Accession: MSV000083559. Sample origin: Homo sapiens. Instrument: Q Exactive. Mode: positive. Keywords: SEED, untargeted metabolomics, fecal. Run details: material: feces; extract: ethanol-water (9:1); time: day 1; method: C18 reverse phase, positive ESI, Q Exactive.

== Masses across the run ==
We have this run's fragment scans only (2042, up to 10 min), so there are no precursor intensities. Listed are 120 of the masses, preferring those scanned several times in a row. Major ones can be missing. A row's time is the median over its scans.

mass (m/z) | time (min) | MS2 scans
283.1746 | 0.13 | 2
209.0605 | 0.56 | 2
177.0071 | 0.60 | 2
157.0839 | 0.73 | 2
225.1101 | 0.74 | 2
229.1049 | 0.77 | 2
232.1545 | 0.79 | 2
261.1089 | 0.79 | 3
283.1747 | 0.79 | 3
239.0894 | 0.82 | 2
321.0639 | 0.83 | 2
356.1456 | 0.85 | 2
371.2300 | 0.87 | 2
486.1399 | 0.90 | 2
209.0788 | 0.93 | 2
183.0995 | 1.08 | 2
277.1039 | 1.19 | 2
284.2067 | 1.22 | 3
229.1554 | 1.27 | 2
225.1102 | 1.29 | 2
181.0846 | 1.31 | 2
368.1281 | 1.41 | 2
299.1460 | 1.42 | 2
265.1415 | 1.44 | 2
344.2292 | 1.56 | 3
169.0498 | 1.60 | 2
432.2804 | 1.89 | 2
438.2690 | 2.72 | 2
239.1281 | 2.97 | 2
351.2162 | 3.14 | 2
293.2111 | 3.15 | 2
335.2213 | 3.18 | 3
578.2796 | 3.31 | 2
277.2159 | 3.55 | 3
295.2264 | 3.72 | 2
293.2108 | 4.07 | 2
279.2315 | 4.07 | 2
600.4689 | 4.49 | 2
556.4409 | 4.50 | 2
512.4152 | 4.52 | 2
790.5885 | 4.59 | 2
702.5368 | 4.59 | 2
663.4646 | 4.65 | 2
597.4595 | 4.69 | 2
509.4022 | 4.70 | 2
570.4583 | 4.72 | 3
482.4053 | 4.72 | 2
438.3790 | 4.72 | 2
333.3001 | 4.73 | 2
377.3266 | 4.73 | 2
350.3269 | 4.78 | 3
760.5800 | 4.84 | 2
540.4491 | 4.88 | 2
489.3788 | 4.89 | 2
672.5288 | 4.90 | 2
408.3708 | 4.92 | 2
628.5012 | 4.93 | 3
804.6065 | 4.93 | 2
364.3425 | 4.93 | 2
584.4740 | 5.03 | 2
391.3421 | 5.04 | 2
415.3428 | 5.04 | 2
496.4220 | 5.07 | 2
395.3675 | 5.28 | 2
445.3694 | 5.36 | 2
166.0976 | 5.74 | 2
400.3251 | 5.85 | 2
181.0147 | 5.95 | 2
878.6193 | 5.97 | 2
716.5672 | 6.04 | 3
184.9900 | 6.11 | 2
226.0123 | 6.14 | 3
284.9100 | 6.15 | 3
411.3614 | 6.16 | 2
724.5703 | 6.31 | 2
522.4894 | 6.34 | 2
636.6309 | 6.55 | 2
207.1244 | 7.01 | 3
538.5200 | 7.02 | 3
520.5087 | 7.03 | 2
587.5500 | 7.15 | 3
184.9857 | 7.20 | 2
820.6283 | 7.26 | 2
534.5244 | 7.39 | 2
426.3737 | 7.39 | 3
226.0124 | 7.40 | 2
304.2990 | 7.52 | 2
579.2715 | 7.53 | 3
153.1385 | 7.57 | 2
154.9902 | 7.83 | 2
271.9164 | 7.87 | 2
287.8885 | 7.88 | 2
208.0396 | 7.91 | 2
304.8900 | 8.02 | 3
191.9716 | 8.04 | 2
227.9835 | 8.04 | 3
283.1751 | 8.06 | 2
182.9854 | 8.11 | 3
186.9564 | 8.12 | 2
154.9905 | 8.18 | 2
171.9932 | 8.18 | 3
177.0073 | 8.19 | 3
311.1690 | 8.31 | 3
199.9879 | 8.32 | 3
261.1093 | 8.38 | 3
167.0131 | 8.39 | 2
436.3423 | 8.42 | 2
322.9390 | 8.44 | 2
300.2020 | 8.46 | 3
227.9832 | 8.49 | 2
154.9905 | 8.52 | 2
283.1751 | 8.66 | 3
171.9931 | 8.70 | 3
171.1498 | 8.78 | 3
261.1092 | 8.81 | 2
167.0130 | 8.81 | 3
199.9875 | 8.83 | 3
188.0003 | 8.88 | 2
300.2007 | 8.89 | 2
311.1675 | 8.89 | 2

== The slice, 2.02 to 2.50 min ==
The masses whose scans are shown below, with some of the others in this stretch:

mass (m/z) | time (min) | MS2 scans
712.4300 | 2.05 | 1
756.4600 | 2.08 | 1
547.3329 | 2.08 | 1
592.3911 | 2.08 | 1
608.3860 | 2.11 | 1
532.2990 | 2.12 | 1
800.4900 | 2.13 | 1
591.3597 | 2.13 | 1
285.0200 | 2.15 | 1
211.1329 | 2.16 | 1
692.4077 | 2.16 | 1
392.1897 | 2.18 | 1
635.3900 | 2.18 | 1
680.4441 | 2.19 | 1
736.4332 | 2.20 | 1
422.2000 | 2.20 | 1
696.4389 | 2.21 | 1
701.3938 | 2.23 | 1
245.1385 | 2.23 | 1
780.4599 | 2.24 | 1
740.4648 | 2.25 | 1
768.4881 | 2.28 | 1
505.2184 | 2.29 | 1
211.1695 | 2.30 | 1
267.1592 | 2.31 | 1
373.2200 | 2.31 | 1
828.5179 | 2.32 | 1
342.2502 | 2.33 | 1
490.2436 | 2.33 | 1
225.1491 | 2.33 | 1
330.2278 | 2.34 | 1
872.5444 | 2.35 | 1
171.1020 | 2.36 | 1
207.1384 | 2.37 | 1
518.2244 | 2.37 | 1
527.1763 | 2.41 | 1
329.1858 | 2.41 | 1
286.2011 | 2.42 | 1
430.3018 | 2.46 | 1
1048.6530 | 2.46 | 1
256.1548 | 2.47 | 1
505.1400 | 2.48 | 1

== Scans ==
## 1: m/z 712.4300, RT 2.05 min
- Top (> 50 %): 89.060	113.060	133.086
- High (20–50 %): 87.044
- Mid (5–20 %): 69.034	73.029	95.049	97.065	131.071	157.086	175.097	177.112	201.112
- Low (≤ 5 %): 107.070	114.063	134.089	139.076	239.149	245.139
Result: Candidate ion formulas, none certain: C37H62NO12+ 0.11. Low-mass fragments fit 89.060 C4H9O2+, 87.044 C4H7O2+, 73.029 C3H5O2+. Commonly read as 89.060 (polyethylene glycol unit), though other structures fit.

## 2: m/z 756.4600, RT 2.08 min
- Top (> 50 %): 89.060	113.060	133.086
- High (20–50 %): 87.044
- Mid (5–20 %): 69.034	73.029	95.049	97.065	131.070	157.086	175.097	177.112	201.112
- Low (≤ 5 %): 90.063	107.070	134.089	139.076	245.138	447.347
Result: Low-mass fragments fit 89.060 C4H9O2+, 87.044 C4H7O2+, 73.029 C3H5O2+. Commonly read as 89.060 (polyethylene glycol unit), though other structures fit.

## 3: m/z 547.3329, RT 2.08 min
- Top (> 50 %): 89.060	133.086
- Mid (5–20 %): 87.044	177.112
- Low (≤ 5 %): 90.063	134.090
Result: Likely dodecaethylene glycol, OCCOCCOCCOCCOCCOCCOCCOCCOCCOCCOCCOCCO (C24H50O13, [M+H]+). Likely class: Organooxygen compounds.
Candidates for C24H50O13 [M+H]+, with the chance of each: 0.84 dodecaethylene glycol, OCCOCCOCCOCCOCCOCCOCCOCCOCCOCCOCCOCCO | 0.16 other
Assigned peaks: 177.112: C8H17O4+ | 133.086: C6H13O3+ | 89.060: C4H9O2+ | 87.044: C4H7O2+

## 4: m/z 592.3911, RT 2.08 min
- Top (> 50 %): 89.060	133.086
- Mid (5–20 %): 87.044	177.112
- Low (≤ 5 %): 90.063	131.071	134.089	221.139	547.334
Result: Likely formula C26H54O13 ([M+NH4]+, ion C26H58NO13+). Likely class: Organooxygen compounds.
Candidates for C26H54O13 [M+NH4]+, with the chance of each: 0.43 CCOCCOCCOCCOCCOCCOCCOCCOCCOCCOCCOCCOCCO | 0.05 OCCOCCOCCOCCOCCOCCCCOCCOCCOCCOCCOCCOCCO | 0.52 other
Assigned peaks: 547.334: C24H51O13+ (loss of C2H7N) | 177.112: C8H17O4+ | 133.086: C6H13O3+ | 89.060: C4H9O2+ | 87.044: C4H7O2+

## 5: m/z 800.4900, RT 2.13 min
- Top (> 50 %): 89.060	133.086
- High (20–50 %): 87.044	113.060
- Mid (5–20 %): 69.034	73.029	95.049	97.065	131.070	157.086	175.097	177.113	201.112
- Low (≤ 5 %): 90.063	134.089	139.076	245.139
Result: Low-mass fragments fit 89.060 C4H9O2+, 87.044 C4H7O2+, 73.029 C3H5O2+. Commonly read as 89.060 (polyethylene glycol unit), though other structures fit.

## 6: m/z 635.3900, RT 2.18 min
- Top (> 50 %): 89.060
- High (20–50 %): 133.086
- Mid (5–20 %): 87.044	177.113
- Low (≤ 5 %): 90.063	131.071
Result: Likely HO-PEG14-OH, OCCOCCOCCOCCOCCOCCOCCOCCOCCOCCOCCOCCOCCOCCO (C28H58O15, [M+H]+). Likely class: Organooxygen compounds.
Candidates for C28H58O15 [M+H]+, with the chance of each: 0.83 HO-PEG14-OH, OCCOCCOCCOCCOCCOCCOCCOCCOCCOCCOCCOCCOCCOCCO | 0.17 other
Assigned peaks: 177.113: C8H17O4+ | 133.086: C6H13O3+ | 89.060: C4H9O2+ | 87.044: C4H7O2+

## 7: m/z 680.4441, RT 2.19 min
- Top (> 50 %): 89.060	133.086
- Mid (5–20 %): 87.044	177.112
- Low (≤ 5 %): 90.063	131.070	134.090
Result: Likely formula C30H62O15 ([M+NH4]+, ion C30H66NO15+). Likely class: Organooxygen compounds.
Candidates for C30H62O15 [M+NH4]+, with the chance of each: 0.43 CCOCCOCCOCCOCCOCCOCCOCCOCCOCCOCCOCCOCCOCCOCCO | 0.17 OCCOCCOCCOCCOCCOCCOCCCCOCCOCCOCCOCCOCCOCCOCCO | 0.40 other
Assigned peaks: 177.112: C8H17O4+ | 133.086: C6H13O3+ | 131.070: C6H11O3+ | 89.060: C4H9O2+ | 87.044: C4H7O2+

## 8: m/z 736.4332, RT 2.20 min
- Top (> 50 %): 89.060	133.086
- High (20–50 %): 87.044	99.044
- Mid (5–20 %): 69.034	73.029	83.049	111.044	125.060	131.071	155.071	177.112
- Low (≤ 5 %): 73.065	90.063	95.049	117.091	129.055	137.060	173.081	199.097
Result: Likely formula C32H62O17 ([M+NH4]+, ion C32H66NO17+).
Candidates for C32H62O17 [M+NH4]+, with the chance of each: 0.12 OCCOCCOCCOCCOCCOCCOCCOC1COC2C(OCCOCCOCCOCCOCCOCCO)COC12 (in silico) | 0.88 other
Assigned peaks: 177.112: C8H17O4+ | 173.081: C8H13O4+ | 155.071: C8H11O3+ | 133.086: C6H13O3+ | 131.071: C6H11O3+ | 125.060: C7H9O2+ | 111.044: C6H7O2+ | 99.044: C5H7O2+ | 89.060: C4H9O2+ | 87.044: C4H7O2+ | 83.049: C5H7O+ | 73.029: C3H5O2+ | 69.034: C4H5O+

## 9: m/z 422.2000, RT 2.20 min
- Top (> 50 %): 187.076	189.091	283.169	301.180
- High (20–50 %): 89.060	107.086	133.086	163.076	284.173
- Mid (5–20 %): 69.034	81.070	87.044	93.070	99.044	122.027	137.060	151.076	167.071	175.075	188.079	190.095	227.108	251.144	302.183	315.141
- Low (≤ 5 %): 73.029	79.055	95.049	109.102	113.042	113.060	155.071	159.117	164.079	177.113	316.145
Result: Low-mass fragments fit 107.086 C8H11+, 93.070 C7H9+, 89.060 C4H9O2+, 87.044 C4H7O2+, 81.070 C6H9+. Commonly read as 89.060 (polyethylene glycol unit), though other structures fit.

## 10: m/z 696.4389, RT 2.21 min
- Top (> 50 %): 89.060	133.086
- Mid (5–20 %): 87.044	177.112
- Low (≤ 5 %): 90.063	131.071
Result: Likely HO-PEG15-OH, OCCOCCOCCOCCOCCOCCOCCOCCOCCOCCOCCOCCOCCOCCOCCO (C30H62O16, [M+NH4]+). Likely class: Organooxygen compounds.
Candidates for C30H62O16 [M+NH4]+, with the chance of each: 0.89 HO-PEG15-OH, OCCOCCOCCOCCOCCOCCOCCOCCOCCOCCOCCOCCOCCOCCOCCO | 0.11 other
Assigned peaks: 177.112: C8H17O4+ | 133.086: C6H13O3+ | 131.071: C6H11O3+ | 89.060: C4H9O2+ | 87.044: C4H7O2+

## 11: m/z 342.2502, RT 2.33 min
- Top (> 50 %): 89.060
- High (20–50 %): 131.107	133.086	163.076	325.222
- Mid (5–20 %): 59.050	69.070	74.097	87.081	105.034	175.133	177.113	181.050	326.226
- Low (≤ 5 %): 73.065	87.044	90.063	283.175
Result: Likely formula C15H32O7 ([M+NH4]+, ion C15H36NO7+). Likely class: Organooxygen compounds.
Candidates for C15H32O7 [M+NH4]+, with the chance of each: 0.38 CCCOCCOCCOCCOCCOCCOCCO | 0.04 CC(C)OCCOCCOCCOCCOCCOCCO | 0.58 other
Assigned peaks: 325.222: C15H33O7+ (loss of NH3) | 283.175: C12H27O7+ (loss of C3H9N) | 177.113: C8H17O4+ | 175.133: C9H19O3+ | 163.076: C10H11O2+ | 133.086: C6H13O3+ | 131.107: C7H15O2+ | 105.034: C7H5O+ | 89.060: C4H9O2+ | 87.081: C5H11O+ | 69.070: C5H9+ | 59.050: C3H7O+

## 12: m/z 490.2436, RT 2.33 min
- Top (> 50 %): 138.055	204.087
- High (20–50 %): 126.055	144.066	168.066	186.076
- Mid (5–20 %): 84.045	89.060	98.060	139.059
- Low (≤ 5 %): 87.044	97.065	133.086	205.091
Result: Ion formula C26H36NO8+; adduct and structure open.
Assigned peaks: 204.087: C8H14NO5+ | 186.076: C8H12NO4+ | 168.066: C8H10NO3+ | 144.066: C6H10NO3+ | 138.055: C7H8NO2+ | 126.055: C6H8NO2+ | 98.060: C5H8NO+ | 89.060: C4H9O2+ | 84.045: C4H6NO+

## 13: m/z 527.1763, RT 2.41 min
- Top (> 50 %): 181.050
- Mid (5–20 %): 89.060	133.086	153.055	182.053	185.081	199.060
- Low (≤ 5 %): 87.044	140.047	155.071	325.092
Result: Likely formula C24H30O13 ([M+H]+, ion C24H31O13+). Likely class: Tannins.
Candidates for C24H30O13 [M+H]+, with the chance of each: 0.10 COc1cc(C(=O)OCC2OC(Oc3cc(OC)c(OC)c(OC)c3)C(O)C(O)C2O)cc(OC)c1O | 0.04 COc1cc(OC)c(OC2OC(COC(=O)c3cc(OC)c(O)c(OC)c3)C(O)C(O)C2O)c(OC)c1 (in silico) | 0.86 other
Assigned peaks: 325.092: C15H17O8+ | 199.060: C9H11O5+ | 185.081: C9H13O4+ | 181.050: C9H9O4+ | 155.071: C8H11O3+ | 153.055: C8H9O3+ | 133.086: C6H13O3+ | 89.060: C4H9O2+

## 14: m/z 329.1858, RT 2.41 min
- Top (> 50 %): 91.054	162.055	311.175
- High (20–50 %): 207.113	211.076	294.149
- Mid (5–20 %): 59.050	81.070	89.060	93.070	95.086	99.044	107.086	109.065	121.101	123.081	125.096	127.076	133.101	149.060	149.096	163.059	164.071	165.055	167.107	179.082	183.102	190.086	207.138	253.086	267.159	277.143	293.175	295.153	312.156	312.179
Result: C19H24N2O3, [M+H]+: labetalol or an isomer (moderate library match). CC(CCc1ccccc1)NCC(O)c1ccc(O)c(C(N)=O)c1. Belongs to Benzenoids > Benzene and substituted derivatives.
Assigned peaks: 311.175: C19H23N2O2+ (loss of H2O) | 294.149: C19H20NO2+ (loss of H2O + NH3) | 207.113: C11H15N2O2+ | 190.086: C11H12NO2+ | 179.082: C9H11N2O2+ | 165.055: C9H9O3+ | 164.071: C9H10NO2+ | 162.055: C9H8NO2+ | 133.101: C10H13+ | 91.054: C7H7+

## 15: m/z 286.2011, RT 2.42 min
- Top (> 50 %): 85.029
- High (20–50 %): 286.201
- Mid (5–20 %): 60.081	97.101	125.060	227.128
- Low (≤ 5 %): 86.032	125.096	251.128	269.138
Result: Ion formula C15H28NO4+; adduct and structure open. Likely class: Fatty Acyls.
Assigned peaks: 286.201: C15H28NO4+ (precursor) | 227.128: C12H19O4+ (loss of C3H9N) | 125.060: C7H9O2+ | 97.101: C7H13+ | 85.029: C4H5O2+ | 60.081: C3H10N+

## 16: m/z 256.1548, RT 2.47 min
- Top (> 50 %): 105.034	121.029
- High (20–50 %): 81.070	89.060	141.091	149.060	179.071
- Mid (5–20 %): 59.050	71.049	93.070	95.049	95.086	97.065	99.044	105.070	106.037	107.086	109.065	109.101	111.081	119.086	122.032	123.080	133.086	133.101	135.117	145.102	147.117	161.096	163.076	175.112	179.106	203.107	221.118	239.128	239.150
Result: Likely formula C13H18O4 ([M+NH4]+, ion C13H22NO4+).
Assigned peaks: 239.128: C13H19O4+ (loss of NH3) | 221.118: C13H17O3+ (loss of H2O + NH3) | 203.107: C13H15O2+ (loss of 2 H2O + NH3) | 179.106: C11H15O2+ (loss of C2H7NO2) | 179.071: C10H11O3+ | 175.112: C12H15O+ | 163.076: C10H11O2+ | 161.096: C11H13O+ | 147.117: C11H15+ | 145.102: C11H13+ | 141.091: C8H13O2+ | 135.117: C10H15+ | 133.101: C10H13+ | 133.086: C6H13O3+ | 123.080: C8H11O+ | 121.029: C7H5O2+ | 119.086: C9H11+ | 111.081: C7H11O+ | 109.101: C8H13+ | 109.065: C7H9O+ | 107.086: C8H11+ | 105.070: C8H9+ | 105.034: C7H5O+ | 99.044: C5H7O2+ | 97.065: C6H9O+ | 95.086: C7H11+ | 95.049: C6H7O+ | 93.070: C7H9+ | 89.060: C4H9O2+ | 81.070: C6H9+ | 71.049: C4H7O+ | 59.050: C3H7O+

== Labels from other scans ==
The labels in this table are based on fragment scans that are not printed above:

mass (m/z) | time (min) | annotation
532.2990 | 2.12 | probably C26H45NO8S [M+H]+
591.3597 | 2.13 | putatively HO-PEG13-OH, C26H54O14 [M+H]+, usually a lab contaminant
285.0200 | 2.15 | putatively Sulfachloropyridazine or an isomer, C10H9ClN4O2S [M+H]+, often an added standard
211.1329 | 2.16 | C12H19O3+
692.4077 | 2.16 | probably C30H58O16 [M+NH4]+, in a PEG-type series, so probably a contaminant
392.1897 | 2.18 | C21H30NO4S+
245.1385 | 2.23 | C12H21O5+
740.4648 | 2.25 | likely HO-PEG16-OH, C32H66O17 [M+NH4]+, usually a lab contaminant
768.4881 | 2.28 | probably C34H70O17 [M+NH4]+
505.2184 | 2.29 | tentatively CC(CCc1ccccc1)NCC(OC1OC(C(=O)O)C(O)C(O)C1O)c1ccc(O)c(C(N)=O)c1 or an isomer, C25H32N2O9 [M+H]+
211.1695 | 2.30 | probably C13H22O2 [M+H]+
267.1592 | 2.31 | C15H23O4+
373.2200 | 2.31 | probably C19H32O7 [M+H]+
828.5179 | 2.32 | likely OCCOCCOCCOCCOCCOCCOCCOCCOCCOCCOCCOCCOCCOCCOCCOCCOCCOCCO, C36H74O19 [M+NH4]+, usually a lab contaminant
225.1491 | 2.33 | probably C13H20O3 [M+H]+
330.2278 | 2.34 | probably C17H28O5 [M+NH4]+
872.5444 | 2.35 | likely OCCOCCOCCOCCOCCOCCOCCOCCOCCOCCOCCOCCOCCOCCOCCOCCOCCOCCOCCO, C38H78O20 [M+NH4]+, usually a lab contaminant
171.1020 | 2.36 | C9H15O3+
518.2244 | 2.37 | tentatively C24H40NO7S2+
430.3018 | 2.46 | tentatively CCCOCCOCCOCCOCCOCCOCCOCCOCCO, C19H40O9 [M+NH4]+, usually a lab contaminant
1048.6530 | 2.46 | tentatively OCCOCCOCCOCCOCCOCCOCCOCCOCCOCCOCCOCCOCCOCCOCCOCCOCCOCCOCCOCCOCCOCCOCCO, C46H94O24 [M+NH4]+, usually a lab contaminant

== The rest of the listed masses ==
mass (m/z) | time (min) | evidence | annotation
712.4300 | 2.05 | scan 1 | unknown
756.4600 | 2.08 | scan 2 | unknown
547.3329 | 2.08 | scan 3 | likely dodecaethylene glycol, C24H50O13 [M+H]+, usually a lab contaminant
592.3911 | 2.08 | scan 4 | probably C26H54O13 [M+NH4]+, in a PEG-type series, so probably a contaminant
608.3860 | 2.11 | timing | probably [M+NH4]+ of the molecule that gives 591.3597 (putatively HO-PEG13-OH), usually a lab contaminant
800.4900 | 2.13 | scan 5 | unknown
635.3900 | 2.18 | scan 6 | likely HO-PEG14-OH, C28H58O15 [M+H]+, usually a lab contaminant
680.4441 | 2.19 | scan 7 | probably C30H62O15 [M+NH4]+, in a PEG-type series, so probably a contaminant
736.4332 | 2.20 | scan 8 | probably C32H62O17 [M+NH4]+, in a PEG-type series, so probably a contaminant
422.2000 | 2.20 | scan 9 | unknown
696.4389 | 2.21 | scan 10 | likely HO-PEG15-OH, C30H62O16 [M+NH4]+, usually a lab contaminant
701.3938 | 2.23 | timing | probably [M+Na]+ of the molecule that gives 696.4389 (likely HO-PEG15-OH), usually a lab contaminant
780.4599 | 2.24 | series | probably a PEG-type polymer or detergent, in a series with steps of C2H4O
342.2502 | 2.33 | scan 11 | probably C15H32O7 [M+NH4]+
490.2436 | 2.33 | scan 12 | C26H36NO8+
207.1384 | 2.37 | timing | probably [M+H-H2O]+ of the molecule that gives 225.1491 (C13H20O3)
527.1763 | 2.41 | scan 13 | probably C24H30O13 [M+H]+
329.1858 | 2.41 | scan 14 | tentatively labetalol or an isomer, C19H24N2O3 [M+H]+
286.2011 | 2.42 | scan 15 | C15H28NO4+
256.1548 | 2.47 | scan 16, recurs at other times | probably C13H18O4 [M+NH4]+ (perhaps background, or a peak's tail)
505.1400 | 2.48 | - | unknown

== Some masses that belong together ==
- At 2.13 min, 2 masses probably come from one molecule, putatively HO-PEG13-OH (C26H54O14), usually a lab contaminant: 591.3597 [M+H]+ and 608.3860 [M+NH4]+.
- At 2.21 min, 2 masses probably come from one molecule, likely HO-PEG15-OH (C30H62O16), usually a lab contaminant: 696.4389 [M+NH4]+ and 701.3938 [M+Na]+.
- At 2.33 min, 2 masses probably come from one molecule, C13H20O3: 225.1491 [M+H]+ and 207.1384 [M+H-H2O]+.